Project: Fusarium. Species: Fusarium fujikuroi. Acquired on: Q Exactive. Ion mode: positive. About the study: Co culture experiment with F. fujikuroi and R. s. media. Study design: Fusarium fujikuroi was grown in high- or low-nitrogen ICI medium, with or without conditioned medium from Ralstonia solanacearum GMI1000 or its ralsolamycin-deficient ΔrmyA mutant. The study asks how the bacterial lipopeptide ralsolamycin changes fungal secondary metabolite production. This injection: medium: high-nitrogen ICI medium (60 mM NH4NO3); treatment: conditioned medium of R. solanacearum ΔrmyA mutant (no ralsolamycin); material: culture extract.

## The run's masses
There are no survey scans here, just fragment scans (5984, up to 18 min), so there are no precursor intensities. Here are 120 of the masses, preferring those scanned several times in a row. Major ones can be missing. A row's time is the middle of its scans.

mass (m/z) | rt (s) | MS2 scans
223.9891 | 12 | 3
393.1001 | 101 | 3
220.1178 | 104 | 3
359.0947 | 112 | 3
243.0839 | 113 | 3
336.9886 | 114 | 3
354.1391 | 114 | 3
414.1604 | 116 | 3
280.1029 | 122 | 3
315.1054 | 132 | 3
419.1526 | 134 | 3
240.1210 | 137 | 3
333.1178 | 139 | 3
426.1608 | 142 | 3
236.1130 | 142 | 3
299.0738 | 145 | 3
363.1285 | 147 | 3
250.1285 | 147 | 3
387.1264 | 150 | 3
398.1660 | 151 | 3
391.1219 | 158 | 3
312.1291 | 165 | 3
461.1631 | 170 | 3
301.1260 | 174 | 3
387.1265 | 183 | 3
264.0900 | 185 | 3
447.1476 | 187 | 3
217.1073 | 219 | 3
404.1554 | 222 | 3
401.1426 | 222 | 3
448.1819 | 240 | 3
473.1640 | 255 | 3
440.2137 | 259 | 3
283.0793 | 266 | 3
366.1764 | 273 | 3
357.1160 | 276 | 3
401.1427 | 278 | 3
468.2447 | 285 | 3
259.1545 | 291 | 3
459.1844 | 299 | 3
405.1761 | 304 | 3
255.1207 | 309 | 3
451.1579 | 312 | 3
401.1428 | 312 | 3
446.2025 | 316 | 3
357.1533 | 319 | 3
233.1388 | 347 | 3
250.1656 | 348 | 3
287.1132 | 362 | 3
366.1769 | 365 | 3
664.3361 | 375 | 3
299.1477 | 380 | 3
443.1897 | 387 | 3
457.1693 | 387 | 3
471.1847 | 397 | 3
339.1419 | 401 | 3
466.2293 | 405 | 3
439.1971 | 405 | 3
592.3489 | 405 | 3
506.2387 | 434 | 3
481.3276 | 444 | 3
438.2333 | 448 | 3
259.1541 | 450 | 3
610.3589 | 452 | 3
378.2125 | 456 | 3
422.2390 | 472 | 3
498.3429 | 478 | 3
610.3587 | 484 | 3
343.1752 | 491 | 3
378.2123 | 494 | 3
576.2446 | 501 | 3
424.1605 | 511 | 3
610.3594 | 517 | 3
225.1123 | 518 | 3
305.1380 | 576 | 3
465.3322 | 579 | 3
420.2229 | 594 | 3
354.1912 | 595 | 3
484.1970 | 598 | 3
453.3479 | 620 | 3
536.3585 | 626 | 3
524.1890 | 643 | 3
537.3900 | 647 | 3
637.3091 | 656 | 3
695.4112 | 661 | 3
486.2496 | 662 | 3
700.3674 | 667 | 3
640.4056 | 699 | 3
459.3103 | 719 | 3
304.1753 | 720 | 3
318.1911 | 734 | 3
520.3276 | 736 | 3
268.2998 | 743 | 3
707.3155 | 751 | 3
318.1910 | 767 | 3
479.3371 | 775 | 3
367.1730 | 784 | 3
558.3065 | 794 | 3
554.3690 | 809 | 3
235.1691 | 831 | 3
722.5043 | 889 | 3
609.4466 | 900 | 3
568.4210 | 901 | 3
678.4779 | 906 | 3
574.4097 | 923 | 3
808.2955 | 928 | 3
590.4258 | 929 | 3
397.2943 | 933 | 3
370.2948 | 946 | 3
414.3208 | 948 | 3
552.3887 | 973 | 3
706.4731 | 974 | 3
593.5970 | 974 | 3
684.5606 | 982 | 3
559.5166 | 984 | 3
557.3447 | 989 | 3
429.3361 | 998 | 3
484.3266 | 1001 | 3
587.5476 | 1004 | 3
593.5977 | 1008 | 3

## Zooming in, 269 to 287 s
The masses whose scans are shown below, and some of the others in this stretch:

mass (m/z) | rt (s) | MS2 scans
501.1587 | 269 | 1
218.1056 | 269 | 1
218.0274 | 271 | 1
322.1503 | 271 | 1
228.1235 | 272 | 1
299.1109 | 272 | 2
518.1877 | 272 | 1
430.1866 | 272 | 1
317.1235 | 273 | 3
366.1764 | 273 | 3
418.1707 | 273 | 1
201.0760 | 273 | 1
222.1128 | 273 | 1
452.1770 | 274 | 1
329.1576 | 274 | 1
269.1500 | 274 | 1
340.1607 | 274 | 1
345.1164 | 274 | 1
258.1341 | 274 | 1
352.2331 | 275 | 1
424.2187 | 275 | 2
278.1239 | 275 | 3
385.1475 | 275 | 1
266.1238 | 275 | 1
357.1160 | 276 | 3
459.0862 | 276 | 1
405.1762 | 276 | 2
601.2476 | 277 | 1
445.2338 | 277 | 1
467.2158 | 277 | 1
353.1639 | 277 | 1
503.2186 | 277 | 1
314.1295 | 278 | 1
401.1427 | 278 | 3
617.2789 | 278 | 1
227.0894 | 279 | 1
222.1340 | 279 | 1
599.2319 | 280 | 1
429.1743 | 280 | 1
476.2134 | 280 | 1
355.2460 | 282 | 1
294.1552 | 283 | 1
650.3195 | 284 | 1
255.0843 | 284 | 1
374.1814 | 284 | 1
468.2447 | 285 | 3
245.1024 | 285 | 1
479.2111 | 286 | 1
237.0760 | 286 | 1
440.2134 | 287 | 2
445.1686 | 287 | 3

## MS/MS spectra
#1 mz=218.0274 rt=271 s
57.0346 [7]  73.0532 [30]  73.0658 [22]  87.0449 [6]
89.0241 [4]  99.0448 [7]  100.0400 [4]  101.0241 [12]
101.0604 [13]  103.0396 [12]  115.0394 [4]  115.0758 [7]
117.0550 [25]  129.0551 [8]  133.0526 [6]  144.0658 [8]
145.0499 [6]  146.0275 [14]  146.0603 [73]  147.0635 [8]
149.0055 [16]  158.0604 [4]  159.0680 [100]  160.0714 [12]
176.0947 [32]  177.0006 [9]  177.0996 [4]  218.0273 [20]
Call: No confident match or formula.

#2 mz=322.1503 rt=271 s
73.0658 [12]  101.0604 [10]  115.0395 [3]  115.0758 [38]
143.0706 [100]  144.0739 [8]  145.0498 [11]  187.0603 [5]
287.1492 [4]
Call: Ion formula probably C13H24NO8+. (p = 0.55).
Assigned peaks: 187.0603 = C8H11O5+ | 145.0498 = C6H9O4+ | 115.0758 = C6H11O2+ | 101.0604 = C5H9O2+ | 73.0658 = C4H9O+

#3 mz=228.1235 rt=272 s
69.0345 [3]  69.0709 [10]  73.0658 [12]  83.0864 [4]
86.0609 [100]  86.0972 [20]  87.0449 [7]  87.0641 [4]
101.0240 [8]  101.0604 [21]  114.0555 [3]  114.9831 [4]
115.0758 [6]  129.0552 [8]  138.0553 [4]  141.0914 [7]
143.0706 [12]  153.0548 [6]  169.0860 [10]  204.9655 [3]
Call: Ion C11H18NO4+, likely [M+H]+ of C11H17NO4; structure open. (p = 0.74).
Assigned peaks: 169.0860 = C9H13O3+ (loss of C2H5NO) | 153.0548 = C8H9O3+ (loss of C3H9NO) | 141.0914 = C8H13O2+ (loss of C3H5NO2) | 129.0552 = C6H9O3+ (loss of C5H9NO) | 115.0758 = C6H11O2+ | 101.0604 = C5H9O2+ | 101.0240 = C4H5O3+ | 87.0449 = C4H7O2+ | 86.0972 = C5H12N+ | 86.0609 = C4H8NO+ | 73.0658 = C4H9O+ | 69.0709 = C5H9+

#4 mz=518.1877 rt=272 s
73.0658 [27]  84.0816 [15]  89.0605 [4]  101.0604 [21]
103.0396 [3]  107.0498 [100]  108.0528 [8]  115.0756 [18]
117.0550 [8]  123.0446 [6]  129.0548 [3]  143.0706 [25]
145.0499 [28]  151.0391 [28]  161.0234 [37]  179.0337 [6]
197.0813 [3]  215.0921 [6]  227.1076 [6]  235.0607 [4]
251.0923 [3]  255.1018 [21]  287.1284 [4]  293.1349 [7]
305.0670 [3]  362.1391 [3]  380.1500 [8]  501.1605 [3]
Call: Ion formula probably C22H32NO13+. (p = 0.75).
Assigned peaks: 255.1018 = C16H15O3+ | 227.1076 = C15H15O2+ | 215.0921 = C10H15O5+ | 179.0337 = C9H7O4+ | 161.0234 = C9H5O3+ | 151.0391 = C8H7O3+ | 145.0499 = C6H9O4+ | 123.0446 = C7H7O2+ | 117.0550 = C5H9O3+ | 115.0756 = C6H11O2+ | 107.0498 = C7H7O+ | 101.0604 = C5H9O2+ | 73.0658 = C4H9O+

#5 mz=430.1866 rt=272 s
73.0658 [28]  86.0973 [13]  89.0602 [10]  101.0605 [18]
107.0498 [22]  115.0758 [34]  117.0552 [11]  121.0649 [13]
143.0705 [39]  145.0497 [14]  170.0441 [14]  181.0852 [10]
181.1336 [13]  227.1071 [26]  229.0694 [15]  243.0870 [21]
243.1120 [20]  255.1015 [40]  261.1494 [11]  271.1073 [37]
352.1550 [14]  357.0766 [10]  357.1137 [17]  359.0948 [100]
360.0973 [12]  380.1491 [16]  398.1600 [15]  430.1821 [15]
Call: Ion formula probably C23H28NO7+. This ion alone may not settle the call. (p = 0.80).
Assigned peaks: 398.1600 = C22H24NO6+ (loss of CH4O) | 380.1491 = C22H22NO5+ | 352.1550 = C21H22NO4+ (loss of C2H6O3) | 271.1073 = C12H17NO6+• | 261.1494 = C16H21O3+ | 255.1015 = C16H15O3+ | 243.1120 = C11H17NO5+• | 243.0870 = C11H15O6+ | 227.1071 = C15H15O2+ | 145.0497 = C6H9O4+ | 121.0649 = C8H9O+ | 117.0552 = C5H9O3+ | 115.0758 = C6H11O2+ | 107.0498 = C7H7O+ | 101.0605 = C5H9O2+ | 89.0602 = C4H9O2+ | 86.0973 = C5H12N+ | 73.0658 = C4H9O+

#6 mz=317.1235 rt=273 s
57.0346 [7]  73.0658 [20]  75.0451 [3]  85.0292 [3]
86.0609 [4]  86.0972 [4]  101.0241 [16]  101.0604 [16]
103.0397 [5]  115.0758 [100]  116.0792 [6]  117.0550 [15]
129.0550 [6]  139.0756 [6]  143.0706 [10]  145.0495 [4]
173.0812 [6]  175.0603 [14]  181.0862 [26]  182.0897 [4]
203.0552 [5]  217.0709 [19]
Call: Candidate ion formulas, none certain: C14H21O8+, score 0.82. Top candidate: [M+H]+ of C14H20O8. If C14H21O8+: assigned product ions: 217.0709 C9H13O6+, 203.0552 C8H11O6+, 181.0862 C10H13O3+, 175.0603 C7H11O5+, 173.0812 C8H13O4+, 139.0756 C8H11O2+, 129.0550 C6H9O3+, 117.0550 C5H9O3+, 115.0758 C6H11O2+, 103.0397 C4H7O3+, 101.0604 C5H9O2+, 101.0241 C4H5O3+, 73.0658 C4H9O+, 57.0346 C3H5O+.

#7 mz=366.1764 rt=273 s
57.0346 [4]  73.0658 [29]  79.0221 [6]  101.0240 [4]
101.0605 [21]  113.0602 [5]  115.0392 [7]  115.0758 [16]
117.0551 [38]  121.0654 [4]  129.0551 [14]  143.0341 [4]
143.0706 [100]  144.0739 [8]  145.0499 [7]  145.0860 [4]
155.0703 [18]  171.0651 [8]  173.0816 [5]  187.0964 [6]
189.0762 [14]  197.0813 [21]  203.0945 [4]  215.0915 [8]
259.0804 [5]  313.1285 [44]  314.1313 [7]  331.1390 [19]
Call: Candidate ion formulas, none certain: C15H28NO9+, score 0.67. If C15H28NO9+: fragment formulas: 331.1390 C15H23O8+, 313.1285 C15H21O7+, 215.0915 C10H15O5+, 197.0813 C10H13O4+, 189.0762 C8H13O5+, 187.0964 C9H15O4+, 173.0816 C8H13O4+, 171.0651 C8H11O4+, 155.0703 C8H11O3+, 145.0499 C6H9O4+, 143.0341 C6H7O4+, 129.0551 C6H9O3+, 121.0654 C8H9O+, 117.0551 C5H9O3+, 115.0758 C6H11O2+, 115.0392 C5H7O3+, 113.0602 C6H9O2+, 101.0605 C5H9O2+, 73.0658 C4H9O+, 57.0346 C3H5O+.

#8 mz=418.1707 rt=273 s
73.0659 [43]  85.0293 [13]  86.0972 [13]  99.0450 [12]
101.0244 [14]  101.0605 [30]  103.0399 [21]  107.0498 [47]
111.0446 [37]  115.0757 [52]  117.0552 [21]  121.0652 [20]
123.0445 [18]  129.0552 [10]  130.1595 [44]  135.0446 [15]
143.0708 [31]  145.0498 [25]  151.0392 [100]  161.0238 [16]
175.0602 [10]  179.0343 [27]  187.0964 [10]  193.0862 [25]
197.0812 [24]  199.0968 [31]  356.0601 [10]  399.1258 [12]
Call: Ion formula probably C18H28NO10+. (p = 0.52).
Assigned peaks: 199.0968 = C10H15O4+ | 197.0812 = C10H13O4+ | 193.0862 = C11H13O3+ | 187.0964 = C9H15O4+ | 179.0343 = C9H7O4+ | 175.0602 = C7H11O5+ | 161.0238 = C9H5O3+ | 151.0392 = C8H7O3+ | 145.0498 = C6H9O4+ | 135.0446 = C8H7O2+ | 129.0552 = C6H9O3+ | 123.0445 = C7H7O2+ | 121.0652 = C8H9O+ | 117.0552 = C5H9O3+ | 115.0757 = C6H11O2+ | 111.0446 = C6H7O2+ | 107.0498 = C7H7O+ | 103.0399 = C4H7O3+ | 101.0605 = C5H9O2+ | 101.0244 = C4H5O3+ | 99.0450 = C5H7O2+ | 85.0293 = C4H5O2+ | 73.0659 = C4H9O+

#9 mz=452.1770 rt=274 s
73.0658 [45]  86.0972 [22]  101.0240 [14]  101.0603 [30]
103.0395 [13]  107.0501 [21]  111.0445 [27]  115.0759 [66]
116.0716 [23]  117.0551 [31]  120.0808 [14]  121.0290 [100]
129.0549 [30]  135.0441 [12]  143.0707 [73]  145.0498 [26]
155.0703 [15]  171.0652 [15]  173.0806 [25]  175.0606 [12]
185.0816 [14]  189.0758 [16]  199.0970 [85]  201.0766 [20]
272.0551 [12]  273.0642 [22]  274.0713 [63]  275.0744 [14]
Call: Low-mass fragments fit 120.0808 C8H10N+, 117.0551 C5H9O3+, 116.0716 C5H10NO2+, 107.0501 C7H7O+, 103.0395 C4H7O3+, 101.0240 C4H5O3+, 86.0972 C5H12N+, 73.0658 C4H9O+. Often a marker: 86.0972 (leucine or isoleucine immonium); isomers are possible.

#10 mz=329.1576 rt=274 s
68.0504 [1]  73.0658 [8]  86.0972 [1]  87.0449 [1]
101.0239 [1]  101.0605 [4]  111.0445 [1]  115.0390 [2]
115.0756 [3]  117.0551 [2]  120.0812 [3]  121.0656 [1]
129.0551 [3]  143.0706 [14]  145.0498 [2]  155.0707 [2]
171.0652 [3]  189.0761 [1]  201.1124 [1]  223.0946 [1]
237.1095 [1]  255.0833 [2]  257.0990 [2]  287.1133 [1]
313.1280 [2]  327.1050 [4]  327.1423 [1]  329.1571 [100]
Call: Low-mass fragments fit 121.0656 C8H9O+, 120.0812 C8H10N+, 117.0551 C5H9O3+, 115.0390 C5H7O3+, 101.0605 C5H9O2+, 101.0239 C4H5O3+, 87.0449 C4H7O2+, 86.0972 C5H12N+, 73.0658 C4H9O+, 68.0504 C4H6N+. Often a marker: 120.0812 (phenylalanine immonium); isomers are possible. Candidate ion formulas, none certain: C16H25O7+, score 0.11.

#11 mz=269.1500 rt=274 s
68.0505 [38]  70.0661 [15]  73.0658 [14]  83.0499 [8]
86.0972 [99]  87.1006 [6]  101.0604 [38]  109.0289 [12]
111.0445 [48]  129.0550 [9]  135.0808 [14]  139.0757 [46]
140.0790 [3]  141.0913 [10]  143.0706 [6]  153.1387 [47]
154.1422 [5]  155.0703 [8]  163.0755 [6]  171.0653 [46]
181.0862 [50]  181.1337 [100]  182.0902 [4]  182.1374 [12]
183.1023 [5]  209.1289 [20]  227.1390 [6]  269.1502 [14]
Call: Ion C13H21N2O4+, likely [M+H]+ of C13H20N2O4; structure open. (p = 0.78).
Assigned peaks: 269.1502 = C13H21N2O4+ precursor | 227.1390 = C11H19N2O3+ (loss of C2H2O) | 209.1289 = C11H17N2O2+ (loss of C2H4O2) | 183.1023 = C10H15O3+ (loss of C3H6N2O) | 181.1337 = C10H17N2O+ (loss of C3H4O3) | 181.0862 = C10H13O3+ (loss of C3H8N2O) | 171.0653 = C8H11O4+ (loss of C5H10N2) | 163.0755 = C10H11O2+ | 155.0703 = C8H11O3+ | 153.1387 = C9H17N2+ | 141.0913 = C8H13O2+ | 139.0757 = C8H11O2+ | 135.0808 = C9H11O+ | 129.0550 = C6H9O3+ | 111.0445 = C6H7O2+ | 109.0289 = C6H5O2+ | 101.0604 = C5H9O2+ | 86.0972 = C5H12N+ | 83.0499 = C5H7O+ | 73.0658 = C4H9O+ | 70.0661 = C4H8N+ | 68.0505 = C4H6N+

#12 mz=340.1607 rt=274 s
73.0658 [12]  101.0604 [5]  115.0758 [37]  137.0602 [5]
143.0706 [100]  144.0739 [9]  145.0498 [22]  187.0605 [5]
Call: Candidate ion formulas, none certain: C13H26NO9+, score 0.62. Top candidate: [M+NH4]+ of C13H22O9. If C13H26NO9+: fragments: 187.0605 C8H11O5+, 145.0498 C6H9O4+, 137.0602 C8H9O2+, 115.0758 C6H11O2+, 101.0604 C5H9O2+, 73.0658 C4H9O+.

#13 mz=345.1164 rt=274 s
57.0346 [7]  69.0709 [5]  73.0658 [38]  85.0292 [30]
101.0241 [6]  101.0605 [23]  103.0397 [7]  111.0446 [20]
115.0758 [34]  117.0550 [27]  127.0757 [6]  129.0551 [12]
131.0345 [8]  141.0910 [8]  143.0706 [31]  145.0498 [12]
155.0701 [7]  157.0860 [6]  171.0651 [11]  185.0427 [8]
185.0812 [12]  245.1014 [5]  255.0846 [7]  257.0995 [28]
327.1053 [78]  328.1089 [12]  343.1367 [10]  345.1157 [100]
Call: Ion formula probably C13H22NaO9+. (p = 0.68).
Assigned peaks: 345.1157 = C13H22NaO9+ precursor | 327.1053 = C13H20NaO8+ (loss of H2O) | 257.0995 = C10H18NaO6+ (loss of C3H4O3) | 255.0846 = C10H16NaO6+ (loss of C3H6O3) | 185.0812 = C9H13O4+ | 185.0427 = C6H10NaO5+ | 171.0651 = C8H11O4+ | 157.0860 = C8H13O3+ | 155.0701 = C8H11O3+ | 145.0498 = C6H9O4+ | 141.0910 = C8H13O2+ | 131.0345 = C5H7O4+ | 129.0551 = C6H9O3+ | 127.0757 = C7H11O2+ | 117.0550 = C5H9O3+ | 115.0758 = C6H11O2+ | 111.0446 = C6H7O2+ | 103.0397 = C4H7O3+ | 101.0605 = C5H9O2+ | 101.0241 = C4H5O3+ | 85.0292 = C4H5O2+ | 73.0658 = C4H9O+ | 69.0709 = C5H9+ | 57.0346 = C3H5O+

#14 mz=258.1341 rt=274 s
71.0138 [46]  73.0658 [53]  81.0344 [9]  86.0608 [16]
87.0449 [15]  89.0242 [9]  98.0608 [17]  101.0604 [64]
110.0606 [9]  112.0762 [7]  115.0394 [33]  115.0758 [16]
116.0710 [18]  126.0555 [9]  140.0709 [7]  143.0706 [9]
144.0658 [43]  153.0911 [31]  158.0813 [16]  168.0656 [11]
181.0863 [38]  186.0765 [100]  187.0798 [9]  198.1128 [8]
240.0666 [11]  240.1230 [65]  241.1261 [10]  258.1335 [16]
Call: Ion formula probably C12H20NO5+. A better scan would help confirm this. (p = 0.68).
Assigned peaks: 258.1335 = C12H20NO5+ precursor | 240.1230 = C12H18NO4+ (loss of H2O) | 198.1128 = C10H16NO3+ (loss of C2H4O2) | 186.0765 = C8H12NO4+ (loss of C4H8O) | 181.0863 = C10H13O3+ (loss of C2H7NO2) | 168.0656 = C8H10NO3+ (loss of C4H10O2) | 158.0813 = C7H12NO3+ | 153.0911 = C9H13O2+ | 144.0658 = C6H10NO3+ | 140.0709 = C7H10NO2+ | 126.0555 = C6H8NO2+ | 116.0710 = C5H10NO2+ | 115.0758 = C6H11O2+ | 115.0394 = C5H7O3+ | 112.0762 = C6H10NO+ | 110.0606 = C6H8NO+ | 101.0604 = C5H9O2+ | 98.0608 = C5H8NO+ | 89.0242 = C3H5O3+ | 87.0449 = C4H7O2+ | 86.0608 = C4H8NO+ | 81.0344 = C5H5O+ | 73.0658 = C4H9O+ | 71.0138 = C3H3O2+

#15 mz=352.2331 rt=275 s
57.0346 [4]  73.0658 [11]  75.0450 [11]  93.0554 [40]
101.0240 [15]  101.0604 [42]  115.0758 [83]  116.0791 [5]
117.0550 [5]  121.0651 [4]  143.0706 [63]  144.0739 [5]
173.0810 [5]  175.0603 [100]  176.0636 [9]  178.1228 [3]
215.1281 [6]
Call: Low-mass fragments fit 117.0550 C5H9O3+, 101.0604 C5H9O2+, 101.0240 C4H5O3+, 93.0554 C3H9O3+, 75.0450 C3H7O2+, 73.0658 C4H9O+.

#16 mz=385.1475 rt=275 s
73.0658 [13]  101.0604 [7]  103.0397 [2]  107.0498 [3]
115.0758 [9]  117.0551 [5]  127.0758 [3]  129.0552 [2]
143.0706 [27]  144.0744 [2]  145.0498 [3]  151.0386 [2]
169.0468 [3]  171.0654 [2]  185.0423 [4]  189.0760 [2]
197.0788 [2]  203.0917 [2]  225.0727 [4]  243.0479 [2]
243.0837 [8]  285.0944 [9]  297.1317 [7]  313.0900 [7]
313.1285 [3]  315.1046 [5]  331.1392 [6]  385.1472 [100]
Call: Ion C16H26NaO9+, likely [M+Na]+ of C16H26O9; structure open. This ion alone may not settle the call. (p = 0.76).
Assigned peaks: 385.1472 = C16H26NaO9+ precursor | 315.1046 = C12H20NaO8+ (loss of C4H6O) | 313.0900 = C12H18NaO8+ (loss of C4H8O) | 297.1317 = C13H22NaO6+ (loss of C3H4O3) | 285.0944 = C11H18NaO7+ | 243.0837 = C9H16NaO6+ | 243.0479 = C8H12NaO7+ | 203.0917 = C9H15O5+ | 197.0788 = C8H14NaO4+ | 189.0760 = C8H13O5+ | 185.0423 = C6H10NaO5+ | 171.0654 = C8H11O4+ | 169.0468 = C6H10NaO4+ | 151.0386 = C8H7O3+ | 145.0498 = C6H9O4+ | 129.0552 = C6H9O3+ | 127.0758 = C7H11O2+ | 117.0551 = C5H9O3+ | 115.0758 = C6H11O2+ | 107.0498 = C7H7O+ | 103.0397 = C4H7O3+ | 101.0604 = C5H9O2+ | 73.0658 = C4H9O+

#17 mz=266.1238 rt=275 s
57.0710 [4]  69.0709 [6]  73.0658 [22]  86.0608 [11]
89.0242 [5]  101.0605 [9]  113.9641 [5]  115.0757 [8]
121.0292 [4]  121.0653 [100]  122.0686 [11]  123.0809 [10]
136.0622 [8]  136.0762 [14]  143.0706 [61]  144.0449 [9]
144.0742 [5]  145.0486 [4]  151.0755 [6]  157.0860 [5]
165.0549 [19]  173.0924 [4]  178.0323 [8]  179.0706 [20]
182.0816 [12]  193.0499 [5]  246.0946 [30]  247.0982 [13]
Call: Precursor loses C6H12O6 to 86.0608. Low-mass fragments fit 101.0605 C5H9O2+, 86.0608 C4H8NO+, 73.0658 C4H9O+, 69.0709 C5H9+.

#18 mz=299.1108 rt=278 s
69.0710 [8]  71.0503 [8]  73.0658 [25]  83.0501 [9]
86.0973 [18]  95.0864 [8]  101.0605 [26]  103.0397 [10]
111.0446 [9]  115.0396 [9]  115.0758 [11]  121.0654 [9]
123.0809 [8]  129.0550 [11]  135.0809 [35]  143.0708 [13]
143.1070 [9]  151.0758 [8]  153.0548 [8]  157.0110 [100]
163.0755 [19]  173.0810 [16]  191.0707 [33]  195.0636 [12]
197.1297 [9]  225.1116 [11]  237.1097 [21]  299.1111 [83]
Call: Precursor loses C2H2O3 to 225.1116. Low-mass fragments fit 115.0396 C5H7O3+, 103.0397 C4H7O3+, 101.0605 C5H9O2+, 95.0864 C7H11+, 86.0973 C5H12N+, 83.0501 C5H7O+, 73.0658 C4H9O+, 71.0503 C4H7O+, 69.0710 C5H9+. Often a marker: 86.0973 (leucine or isoleucine immonium); isomers are possible.

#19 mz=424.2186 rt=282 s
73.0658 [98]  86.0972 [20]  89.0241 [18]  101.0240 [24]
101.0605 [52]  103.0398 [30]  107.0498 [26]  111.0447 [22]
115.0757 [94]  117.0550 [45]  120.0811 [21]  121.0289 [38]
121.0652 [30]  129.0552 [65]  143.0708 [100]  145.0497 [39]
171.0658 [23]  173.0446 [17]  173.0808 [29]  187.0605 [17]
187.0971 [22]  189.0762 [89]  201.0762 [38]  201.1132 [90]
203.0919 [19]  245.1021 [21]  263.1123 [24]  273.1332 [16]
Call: Low-mass fragments fit 120.0811 C8H10N+, 117.0550 C5H9O3+, 107.0498 C7H7O+, 103.0398 C4H7O3+, 101.0605 C5H9O2+, 101.0240 C4H5O3+, 89.0241 C3H5O3+, 86.0972 C5H12N+, 73.0658 C4H9O+. Often a marker: 120.0811 (phenylalanine immonium), 86.0972 (leucine or isoleucine immonium); isomers are possible. Candidate ion formulas, none certain: C18H34NO10+, score 0.43.

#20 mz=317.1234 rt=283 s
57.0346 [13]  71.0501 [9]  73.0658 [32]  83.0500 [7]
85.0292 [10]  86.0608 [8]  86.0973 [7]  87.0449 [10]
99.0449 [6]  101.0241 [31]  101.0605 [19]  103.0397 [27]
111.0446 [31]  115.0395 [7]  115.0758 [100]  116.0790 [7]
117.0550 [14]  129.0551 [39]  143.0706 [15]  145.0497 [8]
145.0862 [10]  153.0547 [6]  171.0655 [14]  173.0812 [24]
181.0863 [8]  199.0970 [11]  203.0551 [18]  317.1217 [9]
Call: Precursor loses C6H10O4 to 171.0655. Candidate ion formulas, none certain: C14H21O8+, score 0.84. Top candidate: [M+H]+ of C14H20O8. If C14H21O8+: assigned product ions: 203.0551 C8H11O6+, 199.0970 C10H15O4+, 181.0863 C10H13O3+, 173.0812 C8H13O4+, 171.0655 C8H11O4+, 153.0547 C8H9O3+, 145.0862 C7H13O3+, 145.0497 C6H9O4+, 129.0551 C6H9O3+, 117.0550 C5H9O3+, 115.0758 C6H11O2+, 115.0395 C5H7O3+, 111.0446 C6H7O2+, 103.0397 C4H7O3+, 101.0605 C5H9O2+, 101.0241 C4H5O3+, 99.0449 C5H7O2+, 87.0449 C4H7O2+, 85.0292 C4H5O2+, 83.0500 C5H7O+, 73.0658 C4H9O+, 71.0501 C4H7O+, 57.0346 C3H5O+.

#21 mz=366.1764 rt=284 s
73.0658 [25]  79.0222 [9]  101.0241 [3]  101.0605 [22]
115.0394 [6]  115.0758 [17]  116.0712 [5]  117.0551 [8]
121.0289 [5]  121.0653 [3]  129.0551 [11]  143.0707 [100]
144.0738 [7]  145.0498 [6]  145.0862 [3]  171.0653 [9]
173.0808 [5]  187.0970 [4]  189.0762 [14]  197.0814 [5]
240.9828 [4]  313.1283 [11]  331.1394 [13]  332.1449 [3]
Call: Precursor loses H2O + NH3 to 331.1394. Candidate ion formulas, none certain: C15H28NO9+, score 0.55. Top candidate: [M+NH4]+ of C15H24O9. If C15H28NO9+: assigned product ions: 331.1394 C15H23O8+, 313.1283 C15H21O7+, 197.0814 C10H13O4+, 189.0762 C8H13O5+, 173.0808 C8H13O4+, 171.0653 C8H11O4+, 145.0498 C6H9O4+, 129.0551 C6H9O3+, 121.0289 C7H5O2+, 117.0551 C5H9O3+, 115.0758 C6H11O2+, 115.0394 C5H7O3+, 101.0605 C5H9O2+, 73.0658 C4H9O+.

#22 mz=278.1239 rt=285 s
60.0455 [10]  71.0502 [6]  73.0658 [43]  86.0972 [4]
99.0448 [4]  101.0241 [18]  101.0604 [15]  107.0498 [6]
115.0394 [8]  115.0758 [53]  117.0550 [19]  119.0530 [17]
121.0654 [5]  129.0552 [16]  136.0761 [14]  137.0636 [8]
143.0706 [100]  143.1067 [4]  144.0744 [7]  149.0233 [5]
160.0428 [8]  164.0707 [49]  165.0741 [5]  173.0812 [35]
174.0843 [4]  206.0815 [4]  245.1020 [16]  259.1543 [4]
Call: Candidate ion formulas, none certain: C11H20NO7+, score 0.68. Top candidate: [M+H]+ of C11H19NO7. If C11H20NO7+: fragment formulas: 173.0812 C8H13O4+, 164.0707 C9H10NO2+, 149.0233 C8H5O3+, 143.1067 C8H15O2+, 136.0761 C8H10NO+, 129.0552 C6H9O3+, 121.0654 C8H9O+, 117.0550 C5H9O3+, 115.0758 C6H11O2+, 115.0394 C5H7O3+, 107.0498 C7H7O+, 101.0604 C5H9O2+, 101.0241 C4H5O3+, 99.0448 C5H7O2+, 86.0972 C5H12N+, 73.0658 C4H9O+, 71.0502 C4H7O+, 60.0455 C2H6NO+.

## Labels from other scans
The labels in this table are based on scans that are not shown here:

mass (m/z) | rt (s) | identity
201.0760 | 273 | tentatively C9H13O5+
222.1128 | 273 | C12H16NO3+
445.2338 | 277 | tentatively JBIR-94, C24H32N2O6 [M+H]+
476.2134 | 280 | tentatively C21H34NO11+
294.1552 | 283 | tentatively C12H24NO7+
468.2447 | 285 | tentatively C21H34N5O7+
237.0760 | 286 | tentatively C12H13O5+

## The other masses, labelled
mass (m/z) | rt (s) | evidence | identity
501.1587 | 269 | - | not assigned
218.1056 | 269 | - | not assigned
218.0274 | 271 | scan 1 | not assigned
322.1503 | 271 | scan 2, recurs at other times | tentatively C13H24NO8+ (perhaps background, or a peak's tail)
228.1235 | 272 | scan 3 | probably C11H17NO4 [M+H]+
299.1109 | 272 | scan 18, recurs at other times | not assigned (perhaps background, or a peak's tail)
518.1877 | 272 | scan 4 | tentatively C22H32NO13+
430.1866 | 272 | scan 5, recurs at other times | tentatively C23H28NO7+ (perhaps background, or a peak's tail)
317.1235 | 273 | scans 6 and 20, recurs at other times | not assigned (perhaps background, or a peak's tail)
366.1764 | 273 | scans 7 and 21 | not assigned
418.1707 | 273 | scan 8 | tentatively C18H28NO10+
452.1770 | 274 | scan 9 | not assigned
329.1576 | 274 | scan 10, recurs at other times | not assigned (perhaps background, or a peak's tail)
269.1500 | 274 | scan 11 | probably C13H20N2O4 [M+H]+
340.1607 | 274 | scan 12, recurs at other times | not assigned (perhaps background, or a peak's tail)
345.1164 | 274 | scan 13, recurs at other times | tentatively C13H22NaO9+ (perhaps background, or a peak's tail)
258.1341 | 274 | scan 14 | tentatively C12H20NO5+
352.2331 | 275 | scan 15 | not assigned
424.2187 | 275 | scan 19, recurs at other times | not assigned (perhaps background, or a peak's tail)
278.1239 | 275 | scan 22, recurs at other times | not assigned (perhaps background, or a peak's tail)
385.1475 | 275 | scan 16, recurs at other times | probably C16H26O9 [M+Na]+ (perhaps background, or a peak's tail)
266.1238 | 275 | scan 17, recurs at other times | not assigned (perhaps background, or a peak's tail)
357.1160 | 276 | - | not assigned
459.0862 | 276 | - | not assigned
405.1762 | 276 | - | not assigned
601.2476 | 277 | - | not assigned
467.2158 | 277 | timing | probably [M+Na]+ of the molecule that gives 445.2338 (tentatively JBIR-94)
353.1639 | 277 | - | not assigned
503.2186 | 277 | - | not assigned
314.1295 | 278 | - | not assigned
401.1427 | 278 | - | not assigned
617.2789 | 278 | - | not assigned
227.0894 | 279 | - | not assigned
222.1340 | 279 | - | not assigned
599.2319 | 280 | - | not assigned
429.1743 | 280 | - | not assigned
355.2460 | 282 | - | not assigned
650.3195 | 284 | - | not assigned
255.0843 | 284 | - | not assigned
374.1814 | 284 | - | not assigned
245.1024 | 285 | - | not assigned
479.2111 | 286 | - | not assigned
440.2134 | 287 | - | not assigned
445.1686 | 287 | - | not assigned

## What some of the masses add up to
- At 277 s, 2 masses probably come from one molecule, tentatively JBIR-94 (C24H32N2O6): 445.2338 [M+H]+ and 467.2158 [M+Na]+.